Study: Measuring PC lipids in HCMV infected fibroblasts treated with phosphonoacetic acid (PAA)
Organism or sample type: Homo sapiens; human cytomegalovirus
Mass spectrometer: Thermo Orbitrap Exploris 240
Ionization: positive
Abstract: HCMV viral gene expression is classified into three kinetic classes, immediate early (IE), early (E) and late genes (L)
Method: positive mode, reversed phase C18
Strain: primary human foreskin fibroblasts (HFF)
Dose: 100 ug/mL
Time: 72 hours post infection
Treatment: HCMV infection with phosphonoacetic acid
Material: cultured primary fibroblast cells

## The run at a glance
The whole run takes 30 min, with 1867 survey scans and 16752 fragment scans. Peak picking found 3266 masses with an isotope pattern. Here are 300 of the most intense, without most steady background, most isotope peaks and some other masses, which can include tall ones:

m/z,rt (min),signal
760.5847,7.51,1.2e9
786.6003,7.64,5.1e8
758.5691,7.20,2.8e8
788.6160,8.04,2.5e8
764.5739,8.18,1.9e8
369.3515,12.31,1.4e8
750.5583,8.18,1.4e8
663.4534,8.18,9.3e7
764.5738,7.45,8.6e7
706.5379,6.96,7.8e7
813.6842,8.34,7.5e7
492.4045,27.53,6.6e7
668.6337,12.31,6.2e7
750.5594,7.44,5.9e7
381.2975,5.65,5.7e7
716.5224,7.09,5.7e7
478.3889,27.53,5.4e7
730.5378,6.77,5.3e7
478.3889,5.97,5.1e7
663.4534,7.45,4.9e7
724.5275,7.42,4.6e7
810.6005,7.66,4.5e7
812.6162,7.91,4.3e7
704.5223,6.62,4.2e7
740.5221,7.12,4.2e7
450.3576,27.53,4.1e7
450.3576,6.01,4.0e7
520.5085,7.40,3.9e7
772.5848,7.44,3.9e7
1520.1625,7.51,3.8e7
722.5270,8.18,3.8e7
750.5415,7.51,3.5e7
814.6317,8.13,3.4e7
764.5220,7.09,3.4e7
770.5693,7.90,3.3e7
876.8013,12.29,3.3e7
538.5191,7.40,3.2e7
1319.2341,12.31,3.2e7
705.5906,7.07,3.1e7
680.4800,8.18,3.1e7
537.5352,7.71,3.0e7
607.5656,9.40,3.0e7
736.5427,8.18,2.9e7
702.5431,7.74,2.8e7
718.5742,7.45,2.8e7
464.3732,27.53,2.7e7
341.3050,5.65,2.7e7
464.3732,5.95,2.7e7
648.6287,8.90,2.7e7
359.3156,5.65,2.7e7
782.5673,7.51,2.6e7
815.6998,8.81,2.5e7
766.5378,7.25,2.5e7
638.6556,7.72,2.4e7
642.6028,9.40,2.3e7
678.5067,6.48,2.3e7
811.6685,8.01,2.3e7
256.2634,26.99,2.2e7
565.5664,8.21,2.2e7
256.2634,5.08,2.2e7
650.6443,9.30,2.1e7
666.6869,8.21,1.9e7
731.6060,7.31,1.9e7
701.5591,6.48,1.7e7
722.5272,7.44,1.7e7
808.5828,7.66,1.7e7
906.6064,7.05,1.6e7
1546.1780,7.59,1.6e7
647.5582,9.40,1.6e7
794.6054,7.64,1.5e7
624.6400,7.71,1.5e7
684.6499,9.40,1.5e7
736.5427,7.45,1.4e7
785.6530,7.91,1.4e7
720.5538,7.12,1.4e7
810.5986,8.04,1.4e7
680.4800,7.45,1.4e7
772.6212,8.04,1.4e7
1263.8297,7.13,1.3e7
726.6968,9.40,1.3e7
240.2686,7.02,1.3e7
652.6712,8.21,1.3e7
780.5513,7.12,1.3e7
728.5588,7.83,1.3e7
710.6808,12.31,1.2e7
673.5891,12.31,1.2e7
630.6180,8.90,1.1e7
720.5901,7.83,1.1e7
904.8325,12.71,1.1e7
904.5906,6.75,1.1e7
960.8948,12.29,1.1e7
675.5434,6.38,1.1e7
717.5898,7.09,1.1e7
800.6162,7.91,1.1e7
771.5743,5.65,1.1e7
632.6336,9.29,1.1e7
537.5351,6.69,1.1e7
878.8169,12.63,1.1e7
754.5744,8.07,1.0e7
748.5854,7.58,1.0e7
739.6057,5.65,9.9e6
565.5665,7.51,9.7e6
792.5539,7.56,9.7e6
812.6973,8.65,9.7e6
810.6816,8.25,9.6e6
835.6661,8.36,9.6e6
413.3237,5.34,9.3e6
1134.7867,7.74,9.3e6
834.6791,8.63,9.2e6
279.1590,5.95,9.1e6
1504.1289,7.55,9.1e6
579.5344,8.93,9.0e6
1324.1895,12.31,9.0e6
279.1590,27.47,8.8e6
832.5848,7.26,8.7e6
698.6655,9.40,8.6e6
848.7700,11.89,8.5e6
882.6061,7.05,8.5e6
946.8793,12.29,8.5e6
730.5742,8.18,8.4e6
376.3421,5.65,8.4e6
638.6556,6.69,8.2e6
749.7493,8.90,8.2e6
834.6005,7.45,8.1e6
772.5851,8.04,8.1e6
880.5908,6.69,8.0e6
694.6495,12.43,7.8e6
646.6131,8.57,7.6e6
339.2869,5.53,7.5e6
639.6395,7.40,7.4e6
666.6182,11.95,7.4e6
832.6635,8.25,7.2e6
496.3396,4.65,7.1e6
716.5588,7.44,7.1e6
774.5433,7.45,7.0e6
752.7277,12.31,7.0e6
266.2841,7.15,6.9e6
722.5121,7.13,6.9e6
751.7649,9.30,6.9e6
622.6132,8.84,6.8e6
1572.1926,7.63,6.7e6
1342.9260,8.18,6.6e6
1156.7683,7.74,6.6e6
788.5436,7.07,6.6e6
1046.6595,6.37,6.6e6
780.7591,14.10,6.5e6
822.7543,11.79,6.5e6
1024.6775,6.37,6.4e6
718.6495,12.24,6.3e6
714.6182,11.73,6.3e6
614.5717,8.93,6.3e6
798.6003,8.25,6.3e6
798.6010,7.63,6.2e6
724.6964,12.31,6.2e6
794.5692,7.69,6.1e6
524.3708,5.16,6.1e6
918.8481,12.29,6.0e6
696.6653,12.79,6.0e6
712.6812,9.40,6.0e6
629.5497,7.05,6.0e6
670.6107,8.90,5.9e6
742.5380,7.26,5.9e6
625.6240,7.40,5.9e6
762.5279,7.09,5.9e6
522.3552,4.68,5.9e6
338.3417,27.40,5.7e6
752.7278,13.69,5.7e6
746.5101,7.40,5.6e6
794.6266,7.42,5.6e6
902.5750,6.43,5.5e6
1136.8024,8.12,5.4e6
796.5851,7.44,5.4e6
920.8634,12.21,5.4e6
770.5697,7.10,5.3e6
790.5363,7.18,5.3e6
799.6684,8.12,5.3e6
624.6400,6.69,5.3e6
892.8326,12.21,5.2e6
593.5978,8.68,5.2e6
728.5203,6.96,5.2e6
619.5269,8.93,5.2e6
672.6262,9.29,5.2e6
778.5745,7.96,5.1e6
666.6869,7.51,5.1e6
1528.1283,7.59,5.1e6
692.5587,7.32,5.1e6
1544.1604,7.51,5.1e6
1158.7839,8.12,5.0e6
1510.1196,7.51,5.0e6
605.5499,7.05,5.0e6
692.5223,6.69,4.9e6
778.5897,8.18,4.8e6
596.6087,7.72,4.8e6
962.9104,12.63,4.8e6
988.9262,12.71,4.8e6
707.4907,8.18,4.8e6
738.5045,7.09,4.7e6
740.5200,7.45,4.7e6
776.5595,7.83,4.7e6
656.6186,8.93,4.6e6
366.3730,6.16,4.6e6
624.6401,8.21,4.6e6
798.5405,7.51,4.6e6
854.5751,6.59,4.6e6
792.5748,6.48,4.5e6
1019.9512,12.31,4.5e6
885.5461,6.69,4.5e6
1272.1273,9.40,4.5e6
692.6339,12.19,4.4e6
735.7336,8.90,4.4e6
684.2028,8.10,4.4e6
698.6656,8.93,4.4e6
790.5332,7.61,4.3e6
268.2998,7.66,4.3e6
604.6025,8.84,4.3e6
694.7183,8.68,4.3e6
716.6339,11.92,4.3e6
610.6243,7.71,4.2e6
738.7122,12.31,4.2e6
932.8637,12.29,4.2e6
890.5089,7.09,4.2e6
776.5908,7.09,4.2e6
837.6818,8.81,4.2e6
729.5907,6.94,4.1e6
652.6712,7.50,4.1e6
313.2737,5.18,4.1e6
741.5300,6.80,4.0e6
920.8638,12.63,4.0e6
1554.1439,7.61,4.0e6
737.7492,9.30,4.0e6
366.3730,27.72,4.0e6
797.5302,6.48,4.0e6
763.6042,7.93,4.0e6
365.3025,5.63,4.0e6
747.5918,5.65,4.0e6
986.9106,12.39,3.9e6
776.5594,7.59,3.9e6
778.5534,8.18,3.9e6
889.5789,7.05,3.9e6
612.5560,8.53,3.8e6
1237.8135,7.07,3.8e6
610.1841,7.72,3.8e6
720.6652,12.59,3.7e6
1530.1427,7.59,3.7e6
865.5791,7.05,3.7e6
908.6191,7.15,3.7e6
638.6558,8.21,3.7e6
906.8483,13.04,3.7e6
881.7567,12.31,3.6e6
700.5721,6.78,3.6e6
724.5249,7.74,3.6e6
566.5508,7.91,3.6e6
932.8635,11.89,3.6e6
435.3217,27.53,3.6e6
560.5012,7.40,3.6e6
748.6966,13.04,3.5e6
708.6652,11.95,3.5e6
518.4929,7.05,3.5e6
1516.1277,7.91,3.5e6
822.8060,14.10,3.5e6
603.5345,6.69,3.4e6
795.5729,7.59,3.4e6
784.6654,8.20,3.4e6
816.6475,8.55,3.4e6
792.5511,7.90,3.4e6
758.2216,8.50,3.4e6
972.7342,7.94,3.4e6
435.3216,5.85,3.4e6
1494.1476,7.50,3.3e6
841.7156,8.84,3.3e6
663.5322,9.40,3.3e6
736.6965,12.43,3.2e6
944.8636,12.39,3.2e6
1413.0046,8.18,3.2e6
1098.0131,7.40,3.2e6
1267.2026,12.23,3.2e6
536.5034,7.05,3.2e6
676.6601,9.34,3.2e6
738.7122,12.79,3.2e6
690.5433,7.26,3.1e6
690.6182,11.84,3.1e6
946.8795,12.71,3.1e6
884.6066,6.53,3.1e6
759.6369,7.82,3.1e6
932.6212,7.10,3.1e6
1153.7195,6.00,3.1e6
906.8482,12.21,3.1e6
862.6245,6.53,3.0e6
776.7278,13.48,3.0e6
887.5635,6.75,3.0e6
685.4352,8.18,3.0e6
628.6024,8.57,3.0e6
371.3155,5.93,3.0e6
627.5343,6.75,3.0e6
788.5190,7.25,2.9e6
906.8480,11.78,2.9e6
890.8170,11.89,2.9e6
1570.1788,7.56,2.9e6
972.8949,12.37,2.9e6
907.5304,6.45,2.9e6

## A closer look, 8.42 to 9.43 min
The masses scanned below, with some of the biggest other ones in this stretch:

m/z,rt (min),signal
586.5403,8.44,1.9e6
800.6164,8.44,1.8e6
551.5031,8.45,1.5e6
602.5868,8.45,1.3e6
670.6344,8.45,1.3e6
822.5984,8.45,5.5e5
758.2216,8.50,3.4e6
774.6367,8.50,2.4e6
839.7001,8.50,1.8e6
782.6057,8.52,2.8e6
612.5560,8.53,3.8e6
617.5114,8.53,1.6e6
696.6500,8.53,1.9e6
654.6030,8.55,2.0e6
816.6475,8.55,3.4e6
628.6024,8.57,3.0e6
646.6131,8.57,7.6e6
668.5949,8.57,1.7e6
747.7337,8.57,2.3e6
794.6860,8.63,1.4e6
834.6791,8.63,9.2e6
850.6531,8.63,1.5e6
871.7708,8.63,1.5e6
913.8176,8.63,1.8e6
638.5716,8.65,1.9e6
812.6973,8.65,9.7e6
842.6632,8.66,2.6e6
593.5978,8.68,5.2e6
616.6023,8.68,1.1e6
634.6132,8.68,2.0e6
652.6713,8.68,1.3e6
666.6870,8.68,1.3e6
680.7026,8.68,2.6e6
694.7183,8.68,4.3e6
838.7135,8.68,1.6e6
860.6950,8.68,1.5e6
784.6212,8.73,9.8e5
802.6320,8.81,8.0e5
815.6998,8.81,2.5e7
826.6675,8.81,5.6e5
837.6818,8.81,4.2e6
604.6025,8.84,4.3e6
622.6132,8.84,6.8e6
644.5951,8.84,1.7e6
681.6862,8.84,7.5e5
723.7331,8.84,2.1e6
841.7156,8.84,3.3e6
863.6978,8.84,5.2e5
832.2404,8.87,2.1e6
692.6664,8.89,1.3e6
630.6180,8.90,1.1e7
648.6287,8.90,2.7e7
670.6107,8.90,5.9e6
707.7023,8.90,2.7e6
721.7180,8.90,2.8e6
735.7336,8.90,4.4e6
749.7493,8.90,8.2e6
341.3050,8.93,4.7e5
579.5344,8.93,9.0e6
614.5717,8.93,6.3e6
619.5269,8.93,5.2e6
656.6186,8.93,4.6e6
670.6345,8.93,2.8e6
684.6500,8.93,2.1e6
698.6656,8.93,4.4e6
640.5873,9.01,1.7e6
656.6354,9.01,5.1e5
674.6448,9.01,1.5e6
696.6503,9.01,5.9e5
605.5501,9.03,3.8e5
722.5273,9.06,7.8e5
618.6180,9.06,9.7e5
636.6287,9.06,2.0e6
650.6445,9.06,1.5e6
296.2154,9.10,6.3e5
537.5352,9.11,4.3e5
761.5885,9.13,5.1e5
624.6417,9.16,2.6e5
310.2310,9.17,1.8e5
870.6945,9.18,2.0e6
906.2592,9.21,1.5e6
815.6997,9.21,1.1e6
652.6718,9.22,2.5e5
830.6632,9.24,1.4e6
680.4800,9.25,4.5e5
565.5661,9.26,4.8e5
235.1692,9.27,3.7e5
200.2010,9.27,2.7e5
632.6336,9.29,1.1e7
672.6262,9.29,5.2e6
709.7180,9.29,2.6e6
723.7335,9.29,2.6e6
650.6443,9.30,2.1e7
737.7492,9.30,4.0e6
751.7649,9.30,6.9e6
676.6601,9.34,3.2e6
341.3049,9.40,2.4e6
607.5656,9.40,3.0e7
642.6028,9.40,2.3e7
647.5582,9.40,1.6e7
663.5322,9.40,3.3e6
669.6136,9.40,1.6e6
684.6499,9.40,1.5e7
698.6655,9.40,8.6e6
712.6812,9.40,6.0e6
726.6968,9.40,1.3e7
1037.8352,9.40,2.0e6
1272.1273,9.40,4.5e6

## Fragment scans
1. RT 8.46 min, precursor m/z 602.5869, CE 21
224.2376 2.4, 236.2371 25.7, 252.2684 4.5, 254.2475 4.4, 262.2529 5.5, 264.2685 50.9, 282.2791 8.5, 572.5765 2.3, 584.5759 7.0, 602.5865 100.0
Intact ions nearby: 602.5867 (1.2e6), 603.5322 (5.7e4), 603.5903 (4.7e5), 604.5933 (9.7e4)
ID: The ion is C40H76NO2+. Confidence 1.00. Class: Sphingolipids.
Assigned peaks: 224.2376 C15H30N+ | 236.2371 C16H30N+ | 252.2684 C17H34N+ | 254.2475 C16H32NO+ | 262.2529 C18H32N+ | 264.2685 C18H34N+ | 282.2791 C18H36NO+ | 572.5765 C39H74NO+ loss of CH2O | 584.5759 C40H74NO+ loss of H2O | 602.5865 precursor

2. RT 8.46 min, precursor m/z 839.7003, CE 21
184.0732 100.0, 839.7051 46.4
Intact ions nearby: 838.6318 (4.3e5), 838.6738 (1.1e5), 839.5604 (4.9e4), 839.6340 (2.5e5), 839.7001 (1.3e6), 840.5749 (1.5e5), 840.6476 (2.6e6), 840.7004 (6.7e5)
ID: Ion C49H96N2O6P+, likely [M+H]+ of C49H95N2O6P; structure open. Confidence 0.94.
Assigned peaks: 184.0732 C5H15NO4P+ | 839.7051 precursor

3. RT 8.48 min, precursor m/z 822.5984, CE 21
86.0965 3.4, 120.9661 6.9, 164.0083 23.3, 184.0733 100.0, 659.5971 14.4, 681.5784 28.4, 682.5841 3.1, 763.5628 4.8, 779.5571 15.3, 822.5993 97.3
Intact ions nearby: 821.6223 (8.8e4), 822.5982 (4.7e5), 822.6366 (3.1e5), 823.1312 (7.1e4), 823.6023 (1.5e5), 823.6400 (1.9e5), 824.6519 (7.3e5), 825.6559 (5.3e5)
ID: The ion is C45H86NNaO8P+. Confidence 0.97. Class: Glycerophospholipids. Another ion of the same compound would help confirm this.
Assigned peaks: 164.0083 C2H8NNaO4P+ | 659.5971 C43H79O4+ | 681.5784 C43H78NaO4+ | 779.5571 C43H81NaO8P+ loss of C2H5N | 822.5993 precursor

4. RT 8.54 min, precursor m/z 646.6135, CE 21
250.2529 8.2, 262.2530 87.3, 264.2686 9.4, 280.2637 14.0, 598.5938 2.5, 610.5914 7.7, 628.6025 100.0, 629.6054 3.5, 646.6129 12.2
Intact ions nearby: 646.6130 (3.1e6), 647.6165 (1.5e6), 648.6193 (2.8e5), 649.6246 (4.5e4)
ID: The ion is C42H80NO3+. Confidence 0.99. Class: Sphingolipids.
Assigned peaks: 250.2529 C17H32N+ | 262.2530 C18H32N+ | 264.2686 C18H34N+ | 280.2637 C18H34NO+ | 610.5914 C42H76NO+ loss of 2 H2O | 628.6025 C42H78NO2+ loss of H2O | 646.6129 precursor

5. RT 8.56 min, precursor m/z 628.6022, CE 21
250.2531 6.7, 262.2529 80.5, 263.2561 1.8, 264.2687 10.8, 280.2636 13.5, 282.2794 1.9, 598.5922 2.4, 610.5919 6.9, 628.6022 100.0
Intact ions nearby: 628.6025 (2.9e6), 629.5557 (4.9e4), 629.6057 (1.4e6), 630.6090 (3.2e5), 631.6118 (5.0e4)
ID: Appears at about the same time as scan 4, and together they fit one molecule, C42H79NO3, as [M+H]+ there and [M+H-H2O]+ here. That would make the ion C42H78NO2+.
Assigned peaks: 250.2531 C17H32N+ | 262.2529 C18H32N+ | 264.2687 C18H34N+ | 280.2636 C18H34NO+ | 610.5919 C42H76NO+ loss of H2O | 628.6022 precursor

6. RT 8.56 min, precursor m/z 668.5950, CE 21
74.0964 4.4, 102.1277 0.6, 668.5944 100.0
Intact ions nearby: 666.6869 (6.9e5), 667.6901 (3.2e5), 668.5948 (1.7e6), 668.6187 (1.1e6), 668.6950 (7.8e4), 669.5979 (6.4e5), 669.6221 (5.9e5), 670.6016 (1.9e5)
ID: Comes out with scan 4, and the two masses fit one molecule, C42H79NO3, as [M+H]+ there and [M+Na]+ here. [M+Na]+ of Cer 42:3;O2, C42H79NO3. Another ion of the same compound would help confirm this. Confidence 0.93.
Assigned peaks: 74.0964 C4H12N+ | 102.1277 C6H16N+ | 668.5944 precursor

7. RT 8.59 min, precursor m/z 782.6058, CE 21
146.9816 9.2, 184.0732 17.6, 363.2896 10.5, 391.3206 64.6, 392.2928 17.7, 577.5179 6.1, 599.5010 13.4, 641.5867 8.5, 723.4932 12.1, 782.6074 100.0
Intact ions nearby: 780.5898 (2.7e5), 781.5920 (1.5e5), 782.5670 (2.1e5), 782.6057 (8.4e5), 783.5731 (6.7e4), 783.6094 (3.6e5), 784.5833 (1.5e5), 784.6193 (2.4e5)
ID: The ion is C45H85NO7P+. Confidence 0.99. Class: Glycerophospholipids.
Assigned peaks: 184.0732 C5H15NO4P+ | 363.2896 C23H39O3+ | 391.3206 C25H43O3+ | 392.2928 C20H43NO4P+ | 577.5179 C37H69O4+ | 641.5867 C43H77O3+ | 782.6074 precursor

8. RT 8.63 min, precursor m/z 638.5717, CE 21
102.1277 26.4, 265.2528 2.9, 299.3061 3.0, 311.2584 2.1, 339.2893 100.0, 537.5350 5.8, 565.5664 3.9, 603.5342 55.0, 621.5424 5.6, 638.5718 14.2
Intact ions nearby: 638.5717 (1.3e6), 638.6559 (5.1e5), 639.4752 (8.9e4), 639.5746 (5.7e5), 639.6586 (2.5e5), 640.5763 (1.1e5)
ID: The ion is C39H76NO5+. Confidence 1.00. Class: Glycerolipids.
Assigned peaks: 339.2893 C21H39O3+ | 603.5342 C39H71O4+ loss of H2O + NH3 | 638.5718 precursor

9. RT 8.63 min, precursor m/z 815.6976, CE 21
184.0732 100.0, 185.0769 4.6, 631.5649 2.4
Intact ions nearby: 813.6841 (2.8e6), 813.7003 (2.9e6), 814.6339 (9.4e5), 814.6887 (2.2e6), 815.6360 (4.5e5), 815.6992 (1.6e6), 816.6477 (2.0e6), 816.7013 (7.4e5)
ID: Lipid: SM 42:1;O2 (C47H95N2O6P, [M+H]+).
Assigned peaks: 184.0732 C5H15NO4P+

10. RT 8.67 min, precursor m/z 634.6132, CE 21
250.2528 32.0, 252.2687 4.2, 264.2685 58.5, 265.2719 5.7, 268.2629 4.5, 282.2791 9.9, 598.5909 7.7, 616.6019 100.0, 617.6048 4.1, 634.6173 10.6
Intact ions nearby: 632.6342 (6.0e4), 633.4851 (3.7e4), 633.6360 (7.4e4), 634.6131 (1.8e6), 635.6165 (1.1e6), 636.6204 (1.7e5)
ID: ceramide; Cer 41:2;O2; C41H79NO3; [M+H]+.
Assigned peaks: 250.2528 C17H32N+ | 252.2687 C17H34N+ | 264.2685 C18H34N+ | 268.2629 C17H34NO+ | 282.2791 C18H36NO+ | 598.5909 C41H76NO+ loss of 2 H2O | 616.6019 C41H78NO2+ loss of H2O | 634.6173 precursor

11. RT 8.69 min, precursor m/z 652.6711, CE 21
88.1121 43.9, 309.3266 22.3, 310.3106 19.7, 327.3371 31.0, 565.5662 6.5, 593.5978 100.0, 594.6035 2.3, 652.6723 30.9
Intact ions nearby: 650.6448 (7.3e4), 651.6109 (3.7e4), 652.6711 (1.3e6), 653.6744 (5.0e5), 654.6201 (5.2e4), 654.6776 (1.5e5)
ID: Precursor ion composition C41H86N3O2+; no structure assigned.
Assigned peaks: 88.1121 C5H14N+ | 309.3266 C20H41N2+ | 310.3106 C20H40NO+ | 327.3371 C20H43N2O+ | 565.5662 C36H73N2O2+ loss of C5H13N | 593.5978 C38H77N2O2+ loss of C3H9N | 652.6723 precursor

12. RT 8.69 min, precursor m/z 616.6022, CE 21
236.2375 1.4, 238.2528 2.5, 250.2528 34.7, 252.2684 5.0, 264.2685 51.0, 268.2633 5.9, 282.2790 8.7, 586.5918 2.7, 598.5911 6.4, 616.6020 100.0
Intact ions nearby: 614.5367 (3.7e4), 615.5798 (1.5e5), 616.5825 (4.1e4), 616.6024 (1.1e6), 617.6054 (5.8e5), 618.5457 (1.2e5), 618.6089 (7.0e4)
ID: Elutes with scan 10, and together they fit one molecule, C41H79NO3, as [M+H]+ there and [M+H-H2O]+ here. So this ion is probably C41H78NO2+.
Assigned peaks: 238.2528 C16H32N+ | 250.2528 C17H32N+ | 252.2684 C17H34N+ | 264.2685 C18H34N+ | 268.2633 C17H34NO+ | 282.2790 C18H36NO+ | 586.5918 C40H76NO+ loss of CH2O | 598.5911 C41H76NO+ loss of H2O | 616.6020 precursor

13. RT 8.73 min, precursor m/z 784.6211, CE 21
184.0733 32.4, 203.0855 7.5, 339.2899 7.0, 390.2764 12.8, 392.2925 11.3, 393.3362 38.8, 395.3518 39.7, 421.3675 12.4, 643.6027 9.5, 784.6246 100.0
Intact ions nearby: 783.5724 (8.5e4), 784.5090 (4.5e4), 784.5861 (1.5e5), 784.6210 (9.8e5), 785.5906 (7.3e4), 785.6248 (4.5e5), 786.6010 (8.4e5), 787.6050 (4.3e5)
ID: The ion is C45H87NO7P+. Confidence 1.00. Class: Glycerophospholipids.
Assigned peaks: 184.0733 C5H15NO4P+ | 203.0855 C16H11+ | 339.2899 C21H39O3+ | 390.2764 C20H41NO4P+ | 392.2925 C20H43NO4P+ | 393.3362 C25H45O3+ | 395.3518 C25H47O3+ | 421.3675 C27H49O3+ | 643.6027 C43H79O3+ | 784.6246 precursor

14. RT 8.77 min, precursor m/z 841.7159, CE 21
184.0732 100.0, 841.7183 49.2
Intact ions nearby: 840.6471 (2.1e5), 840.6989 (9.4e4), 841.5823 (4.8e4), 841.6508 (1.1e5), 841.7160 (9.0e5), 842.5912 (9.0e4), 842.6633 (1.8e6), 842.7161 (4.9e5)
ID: A weak lead: SM 44:2;O2, C49H97N2O6P, [M+H]+. Confidence 0.51.
Assigned peaks: 184.0732 C5H15NO4P+ | 841.7183 precursor

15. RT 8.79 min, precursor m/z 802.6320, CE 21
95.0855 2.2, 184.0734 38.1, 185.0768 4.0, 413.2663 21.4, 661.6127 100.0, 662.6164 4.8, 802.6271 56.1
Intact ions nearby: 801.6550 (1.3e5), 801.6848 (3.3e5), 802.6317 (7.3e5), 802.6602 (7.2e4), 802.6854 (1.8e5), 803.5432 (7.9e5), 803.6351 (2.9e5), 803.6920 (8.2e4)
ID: The ion is C45H89NO8P+. Confidence 0.99. Class: Glycerophospholipids.
Assigned peaks: 184.0734 C5H15NO4P+ | 413.2663 C19H42O7P+ | 661.6127 C43H81O4+ | 802.6271 precursor

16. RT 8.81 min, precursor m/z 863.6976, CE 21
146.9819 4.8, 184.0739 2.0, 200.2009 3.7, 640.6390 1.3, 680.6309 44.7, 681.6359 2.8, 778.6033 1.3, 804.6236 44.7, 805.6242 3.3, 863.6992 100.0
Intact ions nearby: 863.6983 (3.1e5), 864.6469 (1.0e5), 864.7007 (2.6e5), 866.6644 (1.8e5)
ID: Comes out with scan 14, and together they fit one molecule, C49H97N2O6P, as [M+H]+ there and [M+Na]+ here. The ion is then C49H97N2NaO6P+.
Assigned peaks: 146.9819 C2H5NaO4P+ | 200.2009 C12H26NO+ | 680.6309 C44H83NNaO2+ | 804.6236 C46H88NNaO6P+ loss of C3H9N | 863.6992 precursor

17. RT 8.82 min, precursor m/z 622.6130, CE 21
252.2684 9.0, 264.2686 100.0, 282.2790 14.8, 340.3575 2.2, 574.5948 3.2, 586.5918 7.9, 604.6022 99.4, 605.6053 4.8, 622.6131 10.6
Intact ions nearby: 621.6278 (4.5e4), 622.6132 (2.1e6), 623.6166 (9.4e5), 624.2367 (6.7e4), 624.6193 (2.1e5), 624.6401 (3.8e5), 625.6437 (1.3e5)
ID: The fragments point to ceramide: Cer 18:1;O2/22:0, C40H79NO3, [M+H]+.
Assigned peaks: 252.2684 C17H34N+ | 264.2686 C18H34N+ | 282.2790 C18H36NO+ | 586.5918 C40H76NO+ loss of 2 H2O | 604.6022 C40H78NO2+ loss of H2O | 622.6131 precursor

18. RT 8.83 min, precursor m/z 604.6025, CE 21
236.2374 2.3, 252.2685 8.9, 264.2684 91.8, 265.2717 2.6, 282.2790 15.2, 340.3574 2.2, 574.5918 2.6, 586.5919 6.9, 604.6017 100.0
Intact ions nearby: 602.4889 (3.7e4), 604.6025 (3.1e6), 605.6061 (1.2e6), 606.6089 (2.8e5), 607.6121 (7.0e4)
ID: Comes out with scan 17, and together they fit one molecule, C40H79NO3, as [M+H]+ there and [M+H-H2O]+ here. The ion is then C40H78NO2+.
Assigned peaks: 252.2685 C17H34N+ | 264.2684 C18H34N+ | 282.2790 C18H36NO+ | 586.5919 C40H76NO+ loss of H2O | 604.6017 precursor

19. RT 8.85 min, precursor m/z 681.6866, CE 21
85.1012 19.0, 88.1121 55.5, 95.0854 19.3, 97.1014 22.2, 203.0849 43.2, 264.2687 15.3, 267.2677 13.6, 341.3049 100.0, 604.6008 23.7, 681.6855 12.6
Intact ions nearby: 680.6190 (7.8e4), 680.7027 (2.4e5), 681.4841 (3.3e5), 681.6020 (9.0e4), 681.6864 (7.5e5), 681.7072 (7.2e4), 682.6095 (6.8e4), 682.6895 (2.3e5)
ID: Formula only (level 4): C43H88N2O3, [M+H]+.
Assigned peaks: 85.1012 C6H13+ | 88.1121 C5H14N+ | 95.0854 C7H11+ | 97.1014 C7H13+ | 264.2687 C18H34N+ | 267.2677 C18H35O+ | 341.3049 C21H41O3+ | 604.6008 C40H78NO2+ | 681.6855 precursor

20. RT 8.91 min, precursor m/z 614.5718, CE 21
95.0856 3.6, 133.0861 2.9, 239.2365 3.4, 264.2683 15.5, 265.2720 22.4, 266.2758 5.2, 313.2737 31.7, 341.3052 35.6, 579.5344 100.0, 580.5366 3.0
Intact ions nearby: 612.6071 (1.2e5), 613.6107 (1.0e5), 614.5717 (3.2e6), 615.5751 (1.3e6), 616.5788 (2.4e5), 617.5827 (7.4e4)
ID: Lipid: DG 16:0_18:0 (C37H72O5, [M+NH4]+). Branching and the place of the chain on the backbone are not determined.
Assigned peaks: 264.2683 C18H34N+ | 313.2737 C19H37O3+ | 341.3052 C21H41O3+ | 579.5344 C37H71O4+ loss of H2O + NH3

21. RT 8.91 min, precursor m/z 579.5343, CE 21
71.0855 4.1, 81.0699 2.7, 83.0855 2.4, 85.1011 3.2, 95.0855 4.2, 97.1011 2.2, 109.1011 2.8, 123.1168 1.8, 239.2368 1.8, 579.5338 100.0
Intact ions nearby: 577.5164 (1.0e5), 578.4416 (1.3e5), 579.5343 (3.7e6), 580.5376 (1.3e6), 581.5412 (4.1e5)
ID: Appears at about the same time as scan 20, which has this ion among its fragments, so it may be a piece broken off in the ion source. Going by this scan only: The ion is C37H71O4+. Confidence 1.00. Class: Glycerolipids.
Assigned peaks: 71.0855 C5H11+ | 81.0699 C6H9+ | 83.0855 C6H11+ | 85.1011 C6H13+ | 95.0855 C7H11+ | 97.1011 C7H13+ | 109.1011 C8H13+ | 123.1168 C9H15+ | 239.2368 C16H31O+ | 579.5338 precursor

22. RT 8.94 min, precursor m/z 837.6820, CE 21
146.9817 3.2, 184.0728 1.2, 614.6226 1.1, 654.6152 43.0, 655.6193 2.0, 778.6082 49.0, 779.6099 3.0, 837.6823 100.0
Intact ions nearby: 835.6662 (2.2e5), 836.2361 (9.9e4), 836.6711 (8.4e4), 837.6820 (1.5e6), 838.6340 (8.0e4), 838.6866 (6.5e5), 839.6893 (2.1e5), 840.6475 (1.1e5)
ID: This mass peaks at the same time as that of scan 9, and together they fit one molecule, C47H95N2O6P, as [M+H]+ there and [M+Na]+ here. That would make the ion C47H95N2NaO6P+.
Assigned peaks: 146.9817 C2H5NaO4P+ | 654.6152 C42H81NNaO2+ | 778.6082 C44H86NNaO6P+ loss of C3H9N | 837.6823 precursor

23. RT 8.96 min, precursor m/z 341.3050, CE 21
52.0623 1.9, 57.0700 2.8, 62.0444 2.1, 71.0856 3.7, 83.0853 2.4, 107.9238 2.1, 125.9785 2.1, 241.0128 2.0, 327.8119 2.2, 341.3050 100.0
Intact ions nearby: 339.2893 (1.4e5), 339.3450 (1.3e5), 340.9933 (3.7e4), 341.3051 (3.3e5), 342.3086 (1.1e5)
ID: Appears at about the same time as scan 20, which has this ion among its fragments, so it may be a piece broken off in the ion source. Without that clue: Best ion formula, uncertain: C21H41O3+.

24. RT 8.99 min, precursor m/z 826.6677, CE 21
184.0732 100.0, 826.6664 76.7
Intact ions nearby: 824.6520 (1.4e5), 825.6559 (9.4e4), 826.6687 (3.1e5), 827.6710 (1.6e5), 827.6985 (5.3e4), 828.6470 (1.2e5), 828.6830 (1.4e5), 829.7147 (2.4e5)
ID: ether phosphatidylcholine; PC O-40:3; C48H92NO7P; [M+H]+.
Assigned peaks: 184.0732 C5H15NO4P+ | 826.6664 precursor

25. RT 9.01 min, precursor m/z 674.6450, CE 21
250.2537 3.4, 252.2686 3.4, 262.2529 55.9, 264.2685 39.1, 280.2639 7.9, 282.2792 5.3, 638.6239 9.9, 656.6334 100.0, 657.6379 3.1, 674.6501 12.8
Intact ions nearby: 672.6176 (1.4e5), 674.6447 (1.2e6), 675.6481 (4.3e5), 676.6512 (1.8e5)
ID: Lipid: Cer 44:3;O2 (C44H83NO3, [M+H]+).
Assigned peaks: 262.2529 C18H32N+ | 264.2685 C18H34N+ | 280.2639 C18H34NO+ | 282.2792 C18H36NO+ | 638.6239 C44H80NO+ loss of 2 H2O | 656.6334 C44H82NO2+ loss of H2O | 674.6501 precursor

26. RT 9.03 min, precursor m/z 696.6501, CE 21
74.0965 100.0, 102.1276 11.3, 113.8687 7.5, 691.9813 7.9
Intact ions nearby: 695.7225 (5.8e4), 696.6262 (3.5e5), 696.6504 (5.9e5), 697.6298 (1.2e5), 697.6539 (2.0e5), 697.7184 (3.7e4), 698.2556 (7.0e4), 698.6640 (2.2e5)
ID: The ion is C43H86NO5+. Confidence 0.96.
Assigned peaks: 74.0965 C4H12N+ | 102.1276 C6H16N+

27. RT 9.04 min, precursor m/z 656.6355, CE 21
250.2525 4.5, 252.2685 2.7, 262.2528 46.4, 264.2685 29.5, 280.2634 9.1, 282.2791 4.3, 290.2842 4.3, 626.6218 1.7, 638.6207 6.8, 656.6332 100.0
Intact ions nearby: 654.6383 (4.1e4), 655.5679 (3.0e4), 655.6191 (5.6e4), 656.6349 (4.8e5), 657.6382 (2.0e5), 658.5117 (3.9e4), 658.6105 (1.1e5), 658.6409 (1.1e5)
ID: Elutes with scan 25, and the two masses fit one molecule, C44H83NO3, as [M+H]+ there and [M+H-H2O]+ here. So this ion is probably C44H82NO2+.
Assigned peaks: 250.2525 C17H32N+ | 252.2685 C17H34N+ | 262.2528 C18H32N+ | 264.2685 C18H34N+ | 280.2634 C18H34NO+ | 282.2791 C18H36NO+ | 290.2842 C20H36N+ | 656.6332 precursor

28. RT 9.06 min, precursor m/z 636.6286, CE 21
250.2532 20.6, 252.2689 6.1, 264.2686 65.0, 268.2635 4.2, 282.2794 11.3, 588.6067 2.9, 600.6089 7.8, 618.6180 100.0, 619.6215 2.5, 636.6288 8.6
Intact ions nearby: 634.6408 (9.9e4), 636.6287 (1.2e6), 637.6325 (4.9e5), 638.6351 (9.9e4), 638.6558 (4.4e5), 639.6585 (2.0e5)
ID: [M+H]+ of Cer 41:1;O2, C41H81NO3 (rule-based lipid annotation).
Assigned peaks: 250.2532 C17H32N+ | 252.2689 C17H34N+ | 264.2686 C18H34N+ | 268.2635 C17H34NO+ | 282.2794 C18H36NO+ | 600.6089 C41H78NO+ loss of 2 H2O | 618.6180 C41H80NO2+ loss of H2O | 636.6288 precursor

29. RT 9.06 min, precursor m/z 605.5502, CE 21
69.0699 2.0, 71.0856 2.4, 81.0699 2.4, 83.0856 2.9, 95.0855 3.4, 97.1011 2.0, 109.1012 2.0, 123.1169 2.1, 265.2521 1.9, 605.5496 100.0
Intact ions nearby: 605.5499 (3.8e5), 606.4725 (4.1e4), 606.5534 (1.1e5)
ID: Ion C39H73O4+, likely [M+H-H2O]+ of C39H74O5; structure open. Confidence 0.93. Class: Glycerolipids.
Assigned peaks: 69.0699 C5H9+ | 71.0856 C5H11+ | 81.0699 C6H9+ | 83.0856 C6H11+ | 95.0855 C7H11+ | 97.1011 C7H13+ | 109.1012 C8H13+ | 123.1169 C9H15+ | 265.2521 C18H33O+ | 605.5496 precursor

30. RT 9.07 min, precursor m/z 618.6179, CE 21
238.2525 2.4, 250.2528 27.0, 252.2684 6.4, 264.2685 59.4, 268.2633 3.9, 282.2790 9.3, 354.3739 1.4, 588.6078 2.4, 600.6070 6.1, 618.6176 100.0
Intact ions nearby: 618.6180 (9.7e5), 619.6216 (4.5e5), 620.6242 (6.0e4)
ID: Comes out with scan 28, and together they fit one molecule, C41H81NO3, as [M+H]+ there and [M+H-H2O]+ here. That would make the ion C41H80NO2+.
Assigned peaks: 250.2528 C17H32N+ | 252.2684 C17H34N+ | 264.2685 C18H34N+ | 268.2633 C17H34NO+ | 282.2790 C18H36NO+ | 600.6070 C41H78NO+ loss of H2O | 618.6176 precursor

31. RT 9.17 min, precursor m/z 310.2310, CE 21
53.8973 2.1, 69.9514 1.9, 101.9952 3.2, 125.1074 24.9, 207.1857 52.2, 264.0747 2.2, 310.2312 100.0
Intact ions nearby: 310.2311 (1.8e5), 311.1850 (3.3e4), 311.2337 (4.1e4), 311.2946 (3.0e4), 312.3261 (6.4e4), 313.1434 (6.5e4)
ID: [M+H]+ of C17H31N3S; best candidate, uncertain: N,N'-dicyclohexylthiomorpholine-4-carboximidamide, C1CCC(N=C(NC2CCCCC2)N2CCSCC2)CC1. A better scan would help confirm this. Confidence 0.52.
Assigned peaks: 125.1074 C7H13N2+ | 207.1857 C13H23N2+ | 310.2312 precursor
Structure candidates for C17H31N3S [M+H]+, most likely first: N,N'-dicyclohexylthiomorpholine-4-carboximidamide, C1CCC(N=C(NC2CCCCC2)N2CCSCC2)CC1, p=0.52 | not listed, p=0.48

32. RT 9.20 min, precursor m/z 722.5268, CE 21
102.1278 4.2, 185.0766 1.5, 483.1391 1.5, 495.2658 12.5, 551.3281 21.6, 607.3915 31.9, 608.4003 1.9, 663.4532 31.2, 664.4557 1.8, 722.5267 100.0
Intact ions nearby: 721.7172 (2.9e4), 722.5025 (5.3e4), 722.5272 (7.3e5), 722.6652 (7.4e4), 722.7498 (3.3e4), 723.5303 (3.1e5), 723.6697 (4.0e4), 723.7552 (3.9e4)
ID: Neutral losses: C3H9N to 663.4532. Candidate ion formulas, none certain: C45H73NO4P+ 0.40.

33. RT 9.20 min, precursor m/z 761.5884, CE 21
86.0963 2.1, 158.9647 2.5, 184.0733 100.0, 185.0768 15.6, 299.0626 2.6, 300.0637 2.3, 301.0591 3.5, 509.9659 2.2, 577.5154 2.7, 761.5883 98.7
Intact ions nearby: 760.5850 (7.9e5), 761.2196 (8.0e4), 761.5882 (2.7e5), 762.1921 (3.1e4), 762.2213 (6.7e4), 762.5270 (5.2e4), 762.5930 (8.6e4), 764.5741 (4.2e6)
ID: Likely the lipid PC 34:1 (C42H82NO8P, [M+H]+). What was isolated is the M+1 isotope of that ion. Confidence 0.87.

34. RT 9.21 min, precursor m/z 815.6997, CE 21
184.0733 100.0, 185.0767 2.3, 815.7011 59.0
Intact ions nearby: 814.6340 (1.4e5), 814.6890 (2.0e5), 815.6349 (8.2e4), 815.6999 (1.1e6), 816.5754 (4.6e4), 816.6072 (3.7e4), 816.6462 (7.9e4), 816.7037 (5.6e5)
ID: Ion C47H96N2O6P+, likely [M+H]+ of C47H95N2O6P; structure open. Confidence 0.89. Class: Sphingolipids.
Assigned peaks: 184.0733 C5H15NO4P+ | 815.7011 precursor

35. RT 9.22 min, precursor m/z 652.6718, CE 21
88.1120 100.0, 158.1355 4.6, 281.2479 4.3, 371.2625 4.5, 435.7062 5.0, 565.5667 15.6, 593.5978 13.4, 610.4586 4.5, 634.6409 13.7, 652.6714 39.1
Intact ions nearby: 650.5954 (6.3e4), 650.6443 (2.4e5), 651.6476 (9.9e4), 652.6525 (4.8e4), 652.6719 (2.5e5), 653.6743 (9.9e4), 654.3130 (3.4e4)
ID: Neutral losses: C3H9N to 593.5978. Candidate ion formulas, none certain: C41H86N3O2+ 0.42.

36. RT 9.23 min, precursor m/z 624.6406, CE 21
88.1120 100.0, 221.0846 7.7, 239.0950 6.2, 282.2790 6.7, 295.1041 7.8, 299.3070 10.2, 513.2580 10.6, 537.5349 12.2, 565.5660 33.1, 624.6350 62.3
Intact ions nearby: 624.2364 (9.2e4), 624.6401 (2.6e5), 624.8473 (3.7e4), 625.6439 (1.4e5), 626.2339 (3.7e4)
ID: Neutral losses: C3H9N to 565.5660. Candidate ion formulas, none certain: C39H82N3O2+ 0.11.

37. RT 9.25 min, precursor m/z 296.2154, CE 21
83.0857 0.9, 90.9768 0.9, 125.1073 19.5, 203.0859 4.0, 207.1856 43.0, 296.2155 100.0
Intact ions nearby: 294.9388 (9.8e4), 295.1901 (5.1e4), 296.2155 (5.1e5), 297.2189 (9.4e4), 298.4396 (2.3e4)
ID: Candidate ion formulas, none certain: C16H30N3S+ 0.84. The first would be C16H29N3S as [M+H]+. Assuming C16H30N3S+: assigned ions: 207.1856 C13H23N2+, 125.1073 C7H13N2+.

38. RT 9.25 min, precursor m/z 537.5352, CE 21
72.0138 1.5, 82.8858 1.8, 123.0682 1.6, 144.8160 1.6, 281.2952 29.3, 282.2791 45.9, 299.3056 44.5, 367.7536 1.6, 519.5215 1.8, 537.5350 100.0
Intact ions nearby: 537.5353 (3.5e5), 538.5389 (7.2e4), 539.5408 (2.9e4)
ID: [M+H]+ of C34H68N2O2; probably N-[2-(hexadecanoylamino)ethyl]hexadecanamide, CCCCCCCCCCCCCCCC(=O)NCCNC(=O)CCCCCCCCCCCCCCC or a near isomer. Confidence 0.71. Class: Fatty Acyls.
Assigned peaks: 281.2952 C18H37N2+ | 282.2791 C18H36NO+ | 299.3056 C18H39N2O+ | 537.5350 precursor

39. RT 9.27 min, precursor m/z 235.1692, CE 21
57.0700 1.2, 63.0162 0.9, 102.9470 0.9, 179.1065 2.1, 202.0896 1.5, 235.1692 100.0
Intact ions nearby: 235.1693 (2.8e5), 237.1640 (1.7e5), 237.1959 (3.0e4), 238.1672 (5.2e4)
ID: Ion C15H23O2+, likely [M+H]+ of C15H22O2; structure open.

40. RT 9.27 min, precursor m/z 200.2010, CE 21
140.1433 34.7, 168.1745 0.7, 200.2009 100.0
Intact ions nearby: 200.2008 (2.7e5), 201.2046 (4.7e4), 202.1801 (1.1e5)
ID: Ion C12H26NO+, likely [M+H]+ of C12H25NO; structure open. Confidence 0.88.
Assigned peaks: 140.1433 C9H18N+ loss of C3H8O | 200.2009 precursor

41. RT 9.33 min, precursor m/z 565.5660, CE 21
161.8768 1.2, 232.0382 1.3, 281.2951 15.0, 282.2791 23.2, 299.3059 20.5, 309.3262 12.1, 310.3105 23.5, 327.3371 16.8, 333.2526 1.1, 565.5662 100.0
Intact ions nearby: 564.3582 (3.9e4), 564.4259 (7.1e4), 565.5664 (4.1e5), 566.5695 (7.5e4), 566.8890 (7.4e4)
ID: [M+H]+ of C36H72N2O2; probably N-[2-(hexadecanoylamino)ethyl]octadecanamide, CCCCCCCCCCCCCCCCCC(=O)NCCNC(=O)CCCCCCCCCCCCCCC or a near isomer. Confidence 0.73. Class: Fatty Acyls.
Assigned peaks: 281.2951 C18H37N2+ | 282.2791 C18H36NO+ | 299.3059 C18H39N2O+ | 309.3262 C20H41N2+ | 310.3105 C20H40NO+ | 327.3371 C20H43N2O+ | 565.5662 precursor

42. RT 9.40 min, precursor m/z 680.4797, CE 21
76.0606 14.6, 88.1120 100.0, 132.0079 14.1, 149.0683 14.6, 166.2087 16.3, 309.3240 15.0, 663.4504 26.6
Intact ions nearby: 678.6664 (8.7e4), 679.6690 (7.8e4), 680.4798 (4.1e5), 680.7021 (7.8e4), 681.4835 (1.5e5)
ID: Best ion formula, uncertain: C42H67NO4P+. A better scan would help confirm this.

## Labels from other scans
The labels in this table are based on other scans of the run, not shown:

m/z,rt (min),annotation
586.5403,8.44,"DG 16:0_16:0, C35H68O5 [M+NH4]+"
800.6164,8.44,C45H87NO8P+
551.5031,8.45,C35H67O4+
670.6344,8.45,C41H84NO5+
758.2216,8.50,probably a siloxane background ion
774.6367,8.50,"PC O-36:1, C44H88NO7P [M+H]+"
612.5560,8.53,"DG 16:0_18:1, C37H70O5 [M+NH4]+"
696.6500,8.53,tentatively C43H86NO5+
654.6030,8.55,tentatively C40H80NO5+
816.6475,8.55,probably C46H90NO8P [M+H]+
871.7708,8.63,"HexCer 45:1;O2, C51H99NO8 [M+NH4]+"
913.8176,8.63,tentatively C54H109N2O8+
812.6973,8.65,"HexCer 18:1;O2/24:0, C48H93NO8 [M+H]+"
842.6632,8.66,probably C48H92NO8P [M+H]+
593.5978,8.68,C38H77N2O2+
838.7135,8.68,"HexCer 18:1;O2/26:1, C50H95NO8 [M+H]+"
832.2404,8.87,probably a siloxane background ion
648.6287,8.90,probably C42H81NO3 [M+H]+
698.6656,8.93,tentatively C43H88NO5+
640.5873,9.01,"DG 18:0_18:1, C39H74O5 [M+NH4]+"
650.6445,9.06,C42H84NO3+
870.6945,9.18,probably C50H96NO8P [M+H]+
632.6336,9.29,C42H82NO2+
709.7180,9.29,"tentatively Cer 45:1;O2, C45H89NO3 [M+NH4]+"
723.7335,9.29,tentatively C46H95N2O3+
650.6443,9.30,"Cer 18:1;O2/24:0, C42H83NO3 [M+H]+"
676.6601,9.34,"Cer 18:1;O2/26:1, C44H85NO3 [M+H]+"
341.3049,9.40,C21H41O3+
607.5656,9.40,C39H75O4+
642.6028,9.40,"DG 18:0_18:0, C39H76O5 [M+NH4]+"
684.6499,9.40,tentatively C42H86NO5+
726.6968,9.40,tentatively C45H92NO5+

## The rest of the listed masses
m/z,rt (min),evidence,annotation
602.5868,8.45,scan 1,C40H76NO2+
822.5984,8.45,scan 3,probably C45H86NNaO8P+
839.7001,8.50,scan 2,probably C49H95N2O6P [M+H]+
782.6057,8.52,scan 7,C45H85NO7P+
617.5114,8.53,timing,probably [M+Na]+ of the molecule that gives 612.5560 (DG 16:0_18:1)
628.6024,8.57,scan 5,C42H78NO2+
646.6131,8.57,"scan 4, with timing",probably [M+H]+ of the molecule that gives 668.5949 (likely Cer 42:3;O2)
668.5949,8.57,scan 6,"likely Cer 42:3;O2, C42H79NO3 [M+Na]+"
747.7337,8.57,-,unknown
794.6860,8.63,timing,probably [M+H-H2O]+ of the molecule that gives 812.6973 (HexCer 18:1;O2/24:0)
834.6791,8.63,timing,probably [M+Na]+ of the molecule that gives 812.6973 (HexCer 18:1;O2/24:0)
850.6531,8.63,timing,probably [M+K]+ of the molecule that gives 812.6973 (HexCer 18:1;O2/24:0)
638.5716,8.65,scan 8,C39H76NO5+
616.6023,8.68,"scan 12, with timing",probably [M+H-H2O]+ of the molecule that gives 634.6132 (Cer 41:2;O2)
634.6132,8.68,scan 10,"Cer 41:2;O2, C41H79NO3 [M+H]+"
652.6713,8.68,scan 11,C41H86N3O2+
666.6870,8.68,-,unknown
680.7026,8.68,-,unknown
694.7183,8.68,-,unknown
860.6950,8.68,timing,probably [M+Na]+ of the molecule that gives 838.7135 (HexCer 18:1;O2/26:1)
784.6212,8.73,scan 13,C45H87NO7P+
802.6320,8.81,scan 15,C45H89NO8P+
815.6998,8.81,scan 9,"SM 42:1;O2, C47H95N2O6P [M+H]+"
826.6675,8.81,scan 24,"PC O-40:3, C48H92NO7P [M+H]+"
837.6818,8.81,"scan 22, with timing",probably [M+Na]+ of the molecule that gives 815.6998 (SM 42:1;O2)
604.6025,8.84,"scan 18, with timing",probably [M+H-H2O]+ of the molecule that gives 622.6132 (Cer 18:1;O2/22:0)
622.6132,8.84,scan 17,"Cer 18:1;O2/22:0, C40H79NO3 [M+H]+"
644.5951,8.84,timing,probably [M+Na]+ of the molecule that gives 622.6132 (Cer 18:1;O2/22:0)
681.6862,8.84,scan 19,probably C43H88N2O3 [M+H]+
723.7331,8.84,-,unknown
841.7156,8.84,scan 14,"tentatively SM 44:2;O2, C49H97N2O6P [M+H]+"
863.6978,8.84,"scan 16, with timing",probably [M+Na]+ of the molecule that gives 841.7156 (tentatively SM 44:2;O2)
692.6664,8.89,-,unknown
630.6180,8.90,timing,probably [M+H-H2O]+ of the molecule that gives 648.6287 (C42H81NO3)
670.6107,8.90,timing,probably [M+Na]+ of the molecule that gives 648.6287 (C42H81NO3)
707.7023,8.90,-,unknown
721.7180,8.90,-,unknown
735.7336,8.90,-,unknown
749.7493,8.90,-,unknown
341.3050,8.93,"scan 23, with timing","C21H41O3+, probably an in-source fragment of the molecule that gives 614.5717 (DG 16:0_18:0)"
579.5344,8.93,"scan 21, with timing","C37H71O4+, probably an in-source fragment of the molecule that gives 614.5717 (DG 16:0_18:0)"
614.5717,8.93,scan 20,"DG 16:0_18:0, C37H72O5 [M+NH4]+"
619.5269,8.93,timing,probably [M+Na]+ of the molecule that gives 614.5717 (DG 16:0_18:0)
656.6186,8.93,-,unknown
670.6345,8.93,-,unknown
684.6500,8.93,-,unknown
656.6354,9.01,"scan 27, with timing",probably [M+H-H2O]+ of the molecule that gives 674.6448 (Cer 44:3;O2)
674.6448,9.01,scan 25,"Cer 44:3;O2, C44H83NO3 [M+H]+"
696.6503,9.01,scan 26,C43H86NO5+
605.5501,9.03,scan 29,probably C39H74O5 [M+H-H2O]+
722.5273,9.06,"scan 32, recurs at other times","unknown (perhaps background, or a peak's tail)"
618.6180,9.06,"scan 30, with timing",probably [M+H-H2O]+ of the molecule that gives 636.6287 (Cer 41:1;O2)
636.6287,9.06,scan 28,"Cer 41:1;O2, C41H81NO3 [M+H]+"
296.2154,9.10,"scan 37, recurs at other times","unknown (perhaps background, or a peak's tail)"
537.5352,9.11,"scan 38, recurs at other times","likely N-[2-(hexadecanoylamino)ethyl]hexadecanamide or an isomer, C34H68N2O2 [M+H]+, usually a lab contaminant (perhaps background, or a peak's tail)"
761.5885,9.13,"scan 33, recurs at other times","perhaps an isotope peak of C42H83NO8P+ (perhaps background, or a peak's tail)"
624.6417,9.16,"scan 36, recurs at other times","unknown (perhaps background, or a peak's tail)"
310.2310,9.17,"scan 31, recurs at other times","tentatively N,N'-dicyclohexylthiomorpholine-4-carboximidamide, C17H31N3S [M+H]+ (perhaps background, or a peak's tail)"
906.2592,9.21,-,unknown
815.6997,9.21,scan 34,probably C47H95N2O6P [M+H]+
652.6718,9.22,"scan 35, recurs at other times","unknown (perhaps background, or a peak's tail)"
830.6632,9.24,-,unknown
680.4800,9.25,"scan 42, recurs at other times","tentatively C42H67NO4P+ (perhaps background, or a peak's tail)"
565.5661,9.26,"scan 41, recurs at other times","likely N-[2-(hexadecanoylamino)ethyl]octadecanamide or an isomer, C36H72N2O2 [M+H]+, usually a lab contaminant (perhaps background, or a peak's tail)"
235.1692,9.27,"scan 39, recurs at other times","probably C15H22O2 [M+H]+ (perhaps background, or a peak's tail)"
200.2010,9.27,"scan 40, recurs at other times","probably C12H25NO [M+H]+ (perhaps background, or a peak's tail)"
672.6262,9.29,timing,probably [M+Na]+ of the molecule that gives 650.6443 (Cer 18:1;O2/24:0)
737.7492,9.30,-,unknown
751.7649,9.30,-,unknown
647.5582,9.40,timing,probably [M+Na]+ of the molecule that gives 642.6028 (DG 18:0_18:0)
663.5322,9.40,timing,probably [M+K]+ of the molecule that gives 642.6028 (DG 18:0_18:0)
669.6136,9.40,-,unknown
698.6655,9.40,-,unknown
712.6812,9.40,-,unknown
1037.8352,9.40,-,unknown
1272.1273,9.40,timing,probably [2M+Na]+ of the molecule that gives 642.6028 (DG 18:0_18:0)

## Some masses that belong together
- At 8.53 min, 2 masses probably come from one molecule, DG 16:0_18:1 (C37H70O5): 612.5560 [M+NH4]+ and 617.5114 [M+Na]+.
- At 8.57 min, 2 masses probably come from one molecule, likely Cer 42:3;O2 (C42H79NO3): 668.5949 [M+Na]+ and 646.6131 [M+H]+.
- At 8.65 min, 4 masses probably come from one molecule, HexCer 18:1;O2/24:0 (C48H93NO8): 812.6973 [M+H]+, 834.6791 [M+Na]+, 850.6531 [M+K]+ and 794.6860 [M+H-H2O]+.
- At 8.68 min, 2 masses probably come from one molecule, Cer 41:2;O2 (C41H79NO3): 634.6132 [M+H]+ and 616.6023 [M+H-H2O]+.
- At 8.68 min, 2 masses probably come from one molecule, HexCer 18:1;O2/26:1 (C50H95NO8): 838.7135 [M+H]+ and 860.6950 [M+Na]+.
- At 8.81 min, 2 masses probably come from one molecule, SM 42:1;O2 (C47H95N2O6P): 815.6998 [M+H]+ and 837.6818 [M+Na]+.
- At 8.84 min, 3 masses probably come from one molecule, Cer 18:1;O2/22:0 (C40H79NO3): 622.6132 [M+H]+, 644.5951 [M+Na]+ and 604.6025 [M+H-H2O]+.
- At 8.84 min, 2 masses probably come from one molecule, tentatively SM 44:2;O2 (C49H97N2O6P): 841.7156 [M+H]+ and 863.6978 [M+Na]+.
- At 8.90 min, 3 masses probably come from one molecule, C42H81NO3: 648.6287 [M+H]+, 670.6107 [M+Na]+ and 630.6180 [M+H-H2O]+.
- At 8.93 min, 4 masses probably come from one molecule, DG 16:0_18:0 (C37H72O5): 614.5717 [M+NH4]+, 619.5269 [M+Na]+, 341.3050 fragment and 579.5344 fragment.
- At 9.01 min, 2 masses probably come from one molecule, Cer 44:3;O2 (C44H83NO3): 674.6448 [M+H]+ and 656.6354 [M+H-H2O]+.
- At 9.06 min, 2 masses probably come from one molecule, Cer 41:1;O2 (C41H81NO3): 636.6287 [M+H]+ and 618.6180 [M+H-H2O]+.
- At 9.30 min, 2 masses probably come from one molecule, Cer 18:1;O2/24:0 (C42H83NO3): 650.6443 [M+H]+ and 672.6262 [M+Na]+.
- At 9.40 min, 4 masses probably come from one molecule, DG 18:0_18:0 (C39H76O5): 642.6028 [M+NH4]+, 647.5582 [M+Na]+, 663.5322 [M+K]+ and 1272.1273 [2M+Na]+.